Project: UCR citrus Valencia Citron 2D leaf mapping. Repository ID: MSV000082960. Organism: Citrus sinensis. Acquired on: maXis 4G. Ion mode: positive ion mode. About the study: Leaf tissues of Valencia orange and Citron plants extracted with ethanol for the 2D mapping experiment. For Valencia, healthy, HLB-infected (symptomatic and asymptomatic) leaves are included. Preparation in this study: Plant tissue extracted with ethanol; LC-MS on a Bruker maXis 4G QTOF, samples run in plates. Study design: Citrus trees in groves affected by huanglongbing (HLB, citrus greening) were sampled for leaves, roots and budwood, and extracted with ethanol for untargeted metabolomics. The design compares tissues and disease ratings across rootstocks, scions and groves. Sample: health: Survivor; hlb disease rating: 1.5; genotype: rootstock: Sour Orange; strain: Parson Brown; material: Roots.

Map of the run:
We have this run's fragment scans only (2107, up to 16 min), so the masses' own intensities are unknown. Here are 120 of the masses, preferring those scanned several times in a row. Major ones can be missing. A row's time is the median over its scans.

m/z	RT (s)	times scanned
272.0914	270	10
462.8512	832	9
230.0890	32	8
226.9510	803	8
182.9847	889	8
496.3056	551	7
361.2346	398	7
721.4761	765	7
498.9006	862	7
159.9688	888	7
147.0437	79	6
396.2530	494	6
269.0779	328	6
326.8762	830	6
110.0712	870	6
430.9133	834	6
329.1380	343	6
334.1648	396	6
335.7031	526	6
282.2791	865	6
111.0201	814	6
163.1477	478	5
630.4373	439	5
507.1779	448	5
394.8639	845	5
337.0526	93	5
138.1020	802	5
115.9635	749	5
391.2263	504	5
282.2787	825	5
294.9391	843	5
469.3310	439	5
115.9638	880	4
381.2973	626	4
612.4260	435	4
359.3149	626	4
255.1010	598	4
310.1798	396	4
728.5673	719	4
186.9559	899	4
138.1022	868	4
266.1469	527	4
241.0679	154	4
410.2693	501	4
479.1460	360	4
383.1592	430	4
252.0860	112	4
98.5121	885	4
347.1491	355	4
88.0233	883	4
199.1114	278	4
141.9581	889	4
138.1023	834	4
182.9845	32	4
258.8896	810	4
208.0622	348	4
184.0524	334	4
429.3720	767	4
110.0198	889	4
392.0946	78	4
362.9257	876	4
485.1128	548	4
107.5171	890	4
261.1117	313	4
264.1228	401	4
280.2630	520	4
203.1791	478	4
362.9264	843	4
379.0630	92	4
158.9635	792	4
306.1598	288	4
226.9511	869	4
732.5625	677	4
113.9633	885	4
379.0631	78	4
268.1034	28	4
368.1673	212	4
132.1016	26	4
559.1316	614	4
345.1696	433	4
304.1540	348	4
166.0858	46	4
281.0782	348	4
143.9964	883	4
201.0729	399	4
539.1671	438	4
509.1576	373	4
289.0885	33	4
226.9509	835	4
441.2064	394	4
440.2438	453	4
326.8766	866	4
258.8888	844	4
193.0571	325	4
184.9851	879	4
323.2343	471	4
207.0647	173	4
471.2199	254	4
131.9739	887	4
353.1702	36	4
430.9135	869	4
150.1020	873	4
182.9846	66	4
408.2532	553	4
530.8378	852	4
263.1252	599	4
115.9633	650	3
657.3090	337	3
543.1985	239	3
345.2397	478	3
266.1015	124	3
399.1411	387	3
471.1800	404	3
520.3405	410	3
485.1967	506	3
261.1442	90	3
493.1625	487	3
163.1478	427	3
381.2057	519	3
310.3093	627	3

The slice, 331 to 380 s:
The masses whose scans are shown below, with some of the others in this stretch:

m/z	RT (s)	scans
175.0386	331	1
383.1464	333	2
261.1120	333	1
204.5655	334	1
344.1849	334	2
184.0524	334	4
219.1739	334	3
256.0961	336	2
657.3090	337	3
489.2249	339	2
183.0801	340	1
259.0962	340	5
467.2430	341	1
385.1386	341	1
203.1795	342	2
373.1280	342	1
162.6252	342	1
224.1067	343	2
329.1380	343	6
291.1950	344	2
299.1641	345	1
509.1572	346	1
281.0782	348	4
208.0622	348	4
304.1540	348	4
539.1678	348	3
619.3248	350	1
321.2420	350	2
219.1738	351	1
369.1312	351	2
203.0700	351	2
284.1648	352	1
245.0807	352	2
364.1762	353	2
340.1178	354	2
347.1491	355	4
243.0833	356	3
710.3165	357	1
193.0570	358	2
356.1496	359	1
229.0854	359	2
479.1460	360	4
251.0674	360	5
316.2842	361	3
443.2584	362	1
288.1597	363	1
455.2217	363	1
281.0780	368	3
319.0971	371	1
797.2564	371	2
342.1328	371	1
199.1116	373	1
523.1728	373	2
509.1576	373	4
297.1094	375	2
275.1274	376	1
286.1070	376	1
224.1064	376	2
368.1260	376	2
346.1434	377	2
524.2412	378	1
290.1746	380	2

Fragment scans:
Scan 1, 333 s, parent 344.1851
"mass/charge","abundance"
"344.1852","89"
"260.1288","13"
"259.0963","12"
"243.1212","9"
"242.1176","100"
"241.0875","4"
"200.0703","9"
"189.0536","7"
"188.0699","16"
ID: Composition C20H26NO4+; not identified further. (p = 1.00). Likely class: Quinolines and derivatives.
Peak formulas, by exact mass:
- 188.0699: C11H10NO2+
- 189.0536: C11H9O3+
- 200.0703: C12H10NO2+
- 241.0875: C15H13O3+
- 242.1176: C15H16NO2+
- 259.0963: C15H15O4+
- 260.1288: C15H18NO3+
- 344.1852: C20H26NO4+ precursor

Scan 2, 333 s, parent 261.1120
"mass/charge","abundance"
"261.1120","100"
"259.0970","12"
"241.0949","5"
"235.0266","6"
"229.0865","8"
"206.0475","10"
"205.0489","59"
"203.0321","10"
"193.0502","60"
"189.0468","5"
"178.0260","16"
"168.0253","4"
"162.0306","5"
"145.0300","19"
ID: Ion C15H17O4+, likely [M+H]+ of C15H16O4; structure open. (p = 0.94). Likely class: Coumarins and derivatives.
Peak formulas, by exact mass:
- 193.0502: C10H9O4+
- 203.0321: C11H7O4+
- 205.0489: C11H9O4+
- 229.0865: C14H13O3+
- 261.1120: C15H17O4+ precursor
Ranked candidates for C15H16O4 [M+H]+:
- 0.22 8-hydroxy-7-methoxy-6-(3-methylbut-2-enyl)chromen-2-one, COc1c(CC=C(C)C)cc2ccc(=O)oc2c1O
- 0.78 other

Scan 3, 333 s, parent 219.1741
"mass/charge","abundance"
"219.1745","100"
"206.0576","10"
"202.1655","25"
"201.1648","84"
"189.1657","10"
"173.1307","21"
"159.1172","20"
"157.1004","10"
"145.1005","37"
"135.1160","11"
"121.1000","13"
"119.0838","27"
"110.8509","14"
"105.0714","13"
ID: Composition C15H23O+; not identified further. (p = 0.99).
Peak formulas, by exact mass:
- 121.1000: C9H13+
- 135.1160: C10H15+
- 145.1005: C11H13+
- 157.1004: C12H13+
- 159.1172: C12H15+
- 173.1307: C13H17+
- 201.1648: C15H21+
- 219.1745: C15H23O+ precursor

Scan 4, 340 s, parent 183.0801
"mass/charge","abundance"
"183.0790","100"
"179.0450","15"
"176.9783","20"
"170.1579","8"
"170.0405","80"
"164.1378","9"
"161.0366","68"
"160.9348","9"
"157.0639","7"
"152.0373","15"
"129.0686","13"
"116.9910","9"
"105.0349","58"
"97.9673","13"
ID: Composition C13H11O+; not identified further. A better scan would help confirm this. Much of the strong signal is not assigned to this ion.

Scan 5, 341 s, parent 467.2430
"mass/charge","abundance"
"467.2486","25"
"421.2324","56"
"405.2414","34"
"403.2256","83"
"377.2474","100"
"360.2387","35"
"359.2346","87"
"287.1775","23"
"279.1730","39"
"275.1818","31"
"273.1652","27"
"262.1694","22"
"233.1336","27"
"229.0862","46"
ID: Ion formula probably C28H35O6+. (p = 0.55).
Peak formulas, by exact mass:
- 229.0862: C14H13O3+
- 233.1336: C18H17+
- 273.1652: C21H21+
- 275.1818: C21H23+
- 279.1730: C20H23O+
- 287.1775: C22H23+
- 359.2346: C26H31O+
- 377.2474: C26H33O2+
- 403.2256: C27H31O3+
- 405.2414: C27H33O3+

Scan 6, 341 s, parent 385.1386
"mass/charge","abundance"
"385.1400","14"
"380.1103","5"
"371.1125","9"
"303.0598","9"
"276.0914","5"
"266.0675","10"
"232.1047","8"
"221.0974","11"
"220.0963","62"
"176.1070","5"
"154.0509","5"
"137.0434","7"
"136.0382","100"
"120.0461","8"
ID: Ion formula probably C20H21N2O6+. (p = 0.51).
Peak formulas, by exact mass:
- 136.0382: C7H6NO2+
- 154.0509: C7H8NO3+
- 176.1070: C11H14NO+
- 220.0963: C12H14NO3+
- 266.0675: C12H12NO6+
- 303.0598: C14H11N2O6+
- 385.1400: C20H21N2O6+ precursor

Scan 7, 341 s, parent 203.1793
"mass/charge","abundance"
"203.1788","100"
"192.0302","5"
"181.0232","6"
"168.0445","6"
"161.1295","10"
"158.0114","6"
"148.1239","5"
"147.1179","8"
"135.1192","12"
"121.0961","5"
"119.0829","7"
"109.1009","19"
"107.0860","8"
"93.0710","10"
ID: Composition C15H23+; not identified further.

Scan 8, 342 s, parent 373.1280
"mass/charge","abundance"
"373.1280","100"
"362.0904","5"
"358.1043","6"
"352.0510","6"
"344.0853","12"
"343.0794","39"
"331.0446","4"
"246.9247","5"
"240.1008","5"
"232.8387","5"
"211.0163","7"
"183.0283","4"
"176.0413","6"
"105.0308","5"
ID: Composition C20H21O7+; not identified further. A better scan would help confirm this.

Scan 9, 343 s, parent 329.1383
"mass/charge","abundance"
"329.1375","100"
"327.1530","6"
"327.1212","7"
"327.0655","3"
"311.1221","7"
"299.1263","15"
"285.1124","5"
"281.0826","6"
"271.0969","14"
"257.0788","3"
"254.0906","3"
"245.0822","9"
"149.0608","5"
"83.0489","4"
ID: Composition C19H21O5+; not identified further. (p = 0.91).
Peak formulas, by exact mass:
- 83.0489: C5H7O+
- 149.0608: C9H9O2+
- 245.0822: C14H13O4+
- 257.0788: C15H13O4+
- 271.0969: C16H15O4+
- 281.0826: C17H13O4+
- 285.1124: C17H17O4+
- 299.1263: C18H19O4+
- 329.1375: C19H21O5+ precursor

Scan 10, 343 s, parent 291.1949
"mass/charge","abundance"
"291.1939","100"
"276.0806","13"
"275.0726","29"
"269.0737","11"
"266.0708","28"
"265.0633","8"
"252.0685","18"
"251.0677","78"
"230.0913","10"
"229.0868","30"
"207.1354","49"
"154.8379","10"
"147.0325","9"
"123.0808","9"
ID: Ion formula probably C18H27O3+. A better scan would help confirm this. Much of the strong signal is not assigned to this ion.

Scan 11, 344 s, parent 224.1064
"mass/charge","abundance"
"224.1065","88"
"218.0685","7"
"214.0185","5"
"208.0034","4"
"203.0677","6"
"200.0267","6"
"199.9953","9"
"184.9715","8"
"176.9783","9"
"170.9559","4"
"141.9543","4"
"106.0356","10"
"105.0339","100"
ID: Composition C15H14NO+; not identified further. A better scan would help confirm this. (p = 0.98).
Peak formulas, by exact mass:
- 105.0339: C7H5O+
- 224.1065: C15H14NO+ precursor

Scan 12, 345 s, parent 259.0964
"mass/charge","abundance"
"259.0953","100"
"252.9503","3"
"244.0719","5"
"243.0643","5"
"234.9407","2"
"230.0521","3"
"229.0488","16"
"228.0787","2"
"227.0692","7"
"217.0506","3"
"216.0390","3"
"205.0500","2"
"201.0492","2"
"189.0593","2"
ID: Ion C15H15O4+, likely [M+H]+ of C15H14O4; structure open. (p = 0.94).
Peak formulas, by exact mass:
- 205.0500: C11H9O4+
- 217.0506: C12H9O4+
- 227.0692: C14H11O3+
- 229.0488: C13H9O4+
- 243.0643: C14H11O4+
- 259.0953: C15H15O4+ precursor

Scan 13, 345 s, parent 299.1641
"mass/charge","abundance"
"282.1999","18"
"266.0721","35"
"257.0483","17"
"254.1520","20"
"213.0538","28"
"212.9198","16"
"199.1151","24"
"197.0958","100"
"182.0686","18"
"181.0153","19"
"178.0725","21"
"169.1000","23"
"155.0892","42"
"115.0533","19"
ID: Composition C19H23O3+; not identified further. Much of the strong signal is not assigned to this ion.

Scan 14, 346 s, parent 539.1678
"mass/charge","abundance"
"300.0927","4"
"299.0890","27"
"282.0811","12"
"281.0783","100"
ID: Composition C30H28NaO8+; not identified further. (p = 0.99)

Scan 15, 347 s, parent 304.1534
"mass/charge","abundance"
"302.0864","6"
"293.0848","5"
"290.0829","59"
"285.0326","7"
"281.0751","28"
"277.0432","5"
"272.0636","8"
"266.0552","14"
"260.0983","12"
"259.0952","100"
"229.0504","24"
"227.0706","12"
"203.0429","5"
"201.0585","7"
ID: Ion formula probably C17H22NO4+. Much of the strong signal is not assigned to this ion.

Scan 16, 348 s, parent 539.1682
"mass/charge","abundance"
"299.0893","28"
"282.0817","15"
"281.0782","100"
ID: Composition C30H28NaO8+; not identified further. (p = 0.99)

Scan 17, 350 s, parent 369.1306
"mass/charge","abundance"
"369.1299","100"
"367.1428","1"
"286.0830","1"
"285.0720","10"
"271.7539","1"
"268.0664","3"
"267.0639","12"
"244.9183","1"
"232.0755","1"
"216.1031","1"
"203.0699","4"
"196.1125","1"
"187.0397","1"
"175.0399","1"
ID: Ion C19H22NaO6+, likely [M+Na]+ of C19H22O6; structure open. A better scan would help confirm this. (p = 0.76).
Peak formulas, by exact mass:
- 175.0399: C10H7O3+
- 187.0397: C11H7O3+
- 203.0699: C12H11O3+
- 285.0720: C14H14NaO5+
- 369.1299: C19H22NaO6+ precursor

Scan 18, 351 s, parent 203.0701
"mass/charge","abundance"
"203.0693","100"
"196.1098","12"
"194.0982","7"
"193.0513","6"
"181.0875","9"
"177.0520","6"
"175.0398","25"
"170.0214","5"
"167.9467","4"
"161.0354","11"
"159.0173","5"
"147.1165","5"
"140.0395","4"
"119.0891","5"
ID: Ion formula probably C12H11O3+.

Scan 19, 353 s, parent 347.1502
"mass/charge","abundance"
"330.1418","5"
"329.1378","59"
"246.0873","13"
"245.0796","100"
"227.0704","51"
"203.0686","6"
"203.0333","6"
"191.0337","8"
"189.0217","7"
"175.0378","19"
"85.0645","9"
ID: Comes out with scan 17, and the two masses fit one molecule, C19H22O6, as [M+Na]+ there and [M+H]+ here. The ion is then C19H23O6+.
Peak formulas, by exact mass:
- 85.0645: C5H9O+
- 175.0378: C10H7O3+
- 191.0337: C10H7O4+
- 203.0333: C11H7O4+
- 203.0686: C12H11O3+
- 227.0704: C14H11O3+
- 245.0796: C14H13O4+
- 329.1378: C19H21O5+

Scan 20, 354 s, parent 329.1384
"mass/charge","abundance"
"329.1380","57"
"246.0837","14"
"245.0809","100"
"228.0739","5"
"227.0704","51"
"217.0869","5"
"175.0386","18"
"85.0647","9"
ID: Composition C19H21O5+; not identified further. (p = 1.00). Likely class: Coumarins and derivatives. May be an in-source fragment.
Peak formulas, by exact mass:
- 85.0647: C5H9O+
- 175.0386: C10H7O3+
- 217.0869: C13H13O3+
- 227.0704: C14H11O3+
- 245.0809: C14H13O4+
- 329.1380: C19H21O5+ precursor

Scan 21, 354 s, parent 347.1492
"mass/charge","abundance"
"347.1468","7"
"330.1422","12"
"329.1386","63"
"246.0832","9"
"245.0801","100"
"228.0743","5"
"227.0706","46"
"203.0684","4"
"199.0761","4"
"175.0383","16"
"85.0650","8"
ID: Comes out with scan 17, and the two masses fit one molecule, C19H22O6, as [M+Na]+ there and [M+H]+ here. The ion is then C19H23O6+.
Peak formulas, by exact mass:
- 85.0650: C5H9O+
- 175.0383: C10H7O3+
- 199.0761: C13H11O2+
- 203.0684: C12H11O3+
- 227.0706: C14H11O3+
- 245.0801: C14H13O4+
- 329.1386: C19H21O5+
- 347.1468: C19H23O6+ precursor
Ranked candidates for C19H22O6 [M+H]+:
- 0.47 CC(C)CC(=O)OC1C(O)c2c(ccc3ccc(=O)oc23)OC1(C)C
- 0.08 CCC(C)C(=O)OC1C(O)c2c(ccc3ccc(=O)oc23)OC1(C)C
- 0.03 CC(C)CC(=O)OC1c2c(ccc3ccc(=O)oc23)OC(C)(C)C1O
- 0.42 other

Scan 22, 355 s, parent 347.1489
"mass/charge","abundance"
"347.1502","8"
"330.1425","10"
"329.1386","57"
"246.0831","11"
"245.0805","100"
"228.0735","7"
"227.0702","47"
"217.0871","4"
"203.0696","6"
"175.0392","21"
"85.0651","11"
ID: Appears at about the same time as scan 17, and the two masses fit one molecule, C19H22O6, as [M+Na]+ there and [M+H]+ here. That would make the ion C19H23O6+.
Peak formulas, by exact mass:
- 85.0651: C5H9O+
- 175.0392: C10H7O3+
- 203.0696: C12H11O3+
- 217.0871: C13H13O3+
- 227.0702: C14H11O3+
- 245.0805: C14H13O4+
- 329.1386: C19H21O5+
- 347.1502: C19H23O6+ precursor
Ranked candidates for C19H22O6 [M+H]+:
- 0.47 CC(C)CC(=O)OC1C(O)c2c(ccc3ccc(=O)oc23)OC1(C)C
- 0.08 CCC(C)C(=O)OC1C(O)c2c(ccc3ccc(=O)oc23)OC1(C)C
- 0.03 CC(C)CC(=O)OC1c2c(ccc3ccc(=O)oc23)OC(C)(C)C1O
- 0.42 other

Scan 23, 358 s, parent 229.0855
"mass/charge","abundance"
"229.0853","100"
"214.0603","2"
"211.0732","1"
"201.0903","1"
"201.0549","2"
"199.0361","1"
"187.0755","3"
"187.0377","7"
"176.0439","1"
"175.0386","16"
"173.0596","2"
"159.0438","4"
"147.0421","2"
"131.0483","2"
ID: Composition C14H13O3+; not identified further. (p = 1.00).
Peak formulas, by exact mass:
- 131.0483: C9H7O+
- 159.0438: C10H7O2+
- 173.0596: C11H9O2+
- 175.0386: C10H7O3+
- 187.0377: C11H7O3+
- 187.0755: C12H11O2+
- 201.0549: C12H9O3+
- 201.0903: C13H13O2+
- 211.0732: C14H11O2+
- 229.0853: C14H13O3+ precursor

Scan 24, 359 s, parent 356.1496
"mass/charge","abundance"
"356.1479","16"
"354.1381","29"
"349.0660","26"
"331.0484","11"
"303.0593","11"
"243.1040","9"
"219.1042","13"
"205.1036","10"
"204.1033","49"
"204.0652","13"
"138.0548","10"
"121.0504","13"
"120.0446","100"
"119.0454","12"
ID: Ion formula probably C20H22NO5+. (p = 0.58).
Peak formulas, by exact mass:
- 120.0446: C7H6NO+
- 138.0548: C7H8NO2+
- 204.0652: C11H10NO3+
- 204.1033: C12H14NO2+
- 356.1479: C20H22NO5+ precursor

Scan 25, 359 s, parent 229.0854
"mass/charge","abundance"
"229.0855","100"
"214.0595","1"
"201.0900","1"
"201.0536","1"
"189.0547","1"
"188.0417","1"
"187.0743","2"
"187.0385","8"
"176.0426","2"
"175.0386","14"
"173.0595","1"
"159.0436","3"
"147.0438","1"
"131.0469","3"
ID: Composition C14H13O3+; not identified further. (p = 1.00). Likely class: Coumarins and derivatives.
Peak formulas, by exact mass:
- 147.0438: C9H7O2+
- 159.0436: C10H7O2+
- 173.0595: C11H9O2+
- 175.0386: C10H7O3+
- 187.0385: C11H7O3+
- 187.0743: C12H11O2+
- 189.0547: C11H9O3+
- 201.0536: C12H9O3+
- 201.0900: C13H13O2+
- 229.0855: C14H13O3+ precursor

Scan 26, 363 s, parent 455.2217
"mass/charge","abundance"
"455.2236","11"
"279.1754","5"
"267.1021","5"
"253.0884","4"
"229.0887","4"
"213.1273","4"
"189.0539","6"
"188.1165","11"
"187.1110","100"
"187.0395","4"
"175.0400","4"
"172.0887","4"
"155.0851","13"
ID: Formula candidates: C22H35N2O6S+ 0.09. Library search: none.

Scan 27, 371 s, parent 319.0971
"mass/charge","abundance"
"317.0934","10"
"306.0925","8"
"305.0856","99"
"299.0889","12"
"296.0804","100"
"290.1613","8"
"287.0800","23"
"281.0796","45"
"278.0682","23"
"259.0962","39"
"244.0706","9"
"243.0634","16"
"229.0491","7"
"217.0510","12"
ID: Precursor loses HF to 299.0889. No confident formula. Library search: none.

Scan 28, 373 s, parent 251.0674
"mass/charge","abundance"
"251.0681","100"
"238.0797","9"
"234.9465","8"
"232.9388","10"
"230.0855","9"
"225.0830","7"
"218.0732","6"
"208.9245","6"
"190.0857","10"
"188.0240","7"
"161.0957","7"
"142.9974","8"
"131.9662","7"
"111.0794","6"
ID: Composition C14H12NaO3+; not identified further. Another ion of the same compound would help confirm this.

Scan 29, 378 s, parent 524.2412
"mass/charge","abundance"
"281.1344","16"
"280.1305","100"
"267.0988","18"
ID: Formula candidates: C26H39NO8P+ 0.10. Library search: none.

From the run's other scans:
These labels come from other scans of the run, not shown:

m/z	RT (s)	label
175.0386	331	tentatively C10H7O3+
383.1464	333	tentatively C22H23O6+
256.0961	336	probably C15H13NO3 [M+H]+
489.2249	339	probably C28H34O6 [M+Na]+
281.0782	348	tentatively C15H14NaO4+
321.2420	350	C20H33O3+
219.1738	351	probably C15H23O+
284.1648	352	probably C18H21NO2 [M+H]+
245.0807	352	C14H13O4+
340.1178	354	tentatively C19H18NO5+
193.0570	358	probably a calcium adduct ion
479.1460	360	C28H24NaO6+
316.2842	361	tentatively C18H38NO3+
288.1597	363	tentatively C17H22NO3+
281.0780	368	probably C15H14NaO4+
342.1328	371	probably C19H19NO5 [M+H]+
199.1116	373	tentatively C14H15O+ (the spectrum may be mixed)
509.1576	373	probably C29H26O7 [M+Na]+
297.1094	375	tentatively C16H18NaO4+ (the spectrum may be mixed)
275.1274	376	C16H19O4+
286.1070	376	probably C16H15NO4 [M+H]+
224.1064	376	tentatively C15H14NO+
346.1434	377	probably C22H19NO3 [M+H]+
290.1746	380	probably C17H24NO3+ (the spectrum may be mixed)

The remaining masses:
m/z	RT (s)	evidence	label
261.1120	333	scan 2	probably C15H16O4 [M+H]+
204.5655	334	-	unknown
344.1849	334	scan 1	C20H26NO4+
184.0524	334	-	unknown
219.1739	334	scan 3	C15H23O+
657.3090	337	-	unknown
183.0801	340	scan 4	probably C13H11O+ (the spectrum may be mixed)
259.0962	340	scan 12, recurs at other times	probably C15H14O4 [M+H]+ (perhaps background, or a peak's tail)
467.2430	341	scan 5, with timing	probably [M+H]+ of the molecule that gives 489.2249 (C28H34O6)
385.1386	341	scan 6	tentatively C20H21N2O6+
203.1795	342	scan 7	probably C15H23+
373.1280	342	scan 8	probably C20H21O7+
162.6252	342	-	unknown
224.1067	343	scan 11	probably C15H14NO+
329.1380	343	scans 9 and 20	C19H21O5+
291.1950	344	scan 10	tentatively C18H27O3+ (the spectrum may be mixed)
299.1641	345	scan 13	probably C19H23O3+ (the spectrum may be mixed)
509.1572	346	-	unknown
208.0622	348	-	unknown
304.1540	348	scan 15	tentatively C17H22NO4+ (the spectrum may be mixed)
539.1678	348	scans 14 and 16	C30H28NaO8+
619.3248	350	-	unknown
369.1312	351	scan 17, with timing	probably [M+Na]+ of the molecule that gives 347.1491 (C19H22O6)
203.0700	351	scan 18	tentatively C12H11O3+
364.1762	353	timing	probably [M+NH4]+ of the molecule that gives 347.1491 (C19H22O6)
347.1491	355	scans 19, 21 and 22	probably C19H22O6 [M+H]+
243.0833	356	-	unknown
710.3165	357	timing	probably [2M+NH4]+ of the molecule that gives 347.1491 (C19H22O6)
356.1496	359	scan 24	tentatively C20H22NO5+
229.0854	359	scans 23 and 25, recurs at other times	C14H13O3+ (perhaps background, or a peak's tail)
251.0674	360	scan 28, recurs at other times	probably C14H12NaO3+ (perhaps background, or a peak's tail)
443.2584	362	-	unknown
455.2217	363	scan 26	unknown
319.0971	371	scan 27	unknown
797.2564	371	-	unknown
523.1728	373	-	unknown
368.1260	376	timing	probably [M+Na]+ of the molecule that gives 346.1434 (C22H19NO3)
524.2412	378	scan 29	unknown

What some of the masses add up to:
- At 339 s, 2 masses probably come from one molecule, C28H34O6: 489.2249 [M+Na]+ and 467.2430 [M+H]+.
- At 355 s, 4 masses probably come from one molecule, C19H22O6: 347.1491 [M+H]+, 369.1312 [M+Na]+, 364.1762 [M+NH4]+ and 710.3165 [2M+NH4]+.
- At 377 s, 2 masses probably come from one molecule, C22H19NO3: 346.1434 [M+H]+ and 368.1260 [M+Na]+.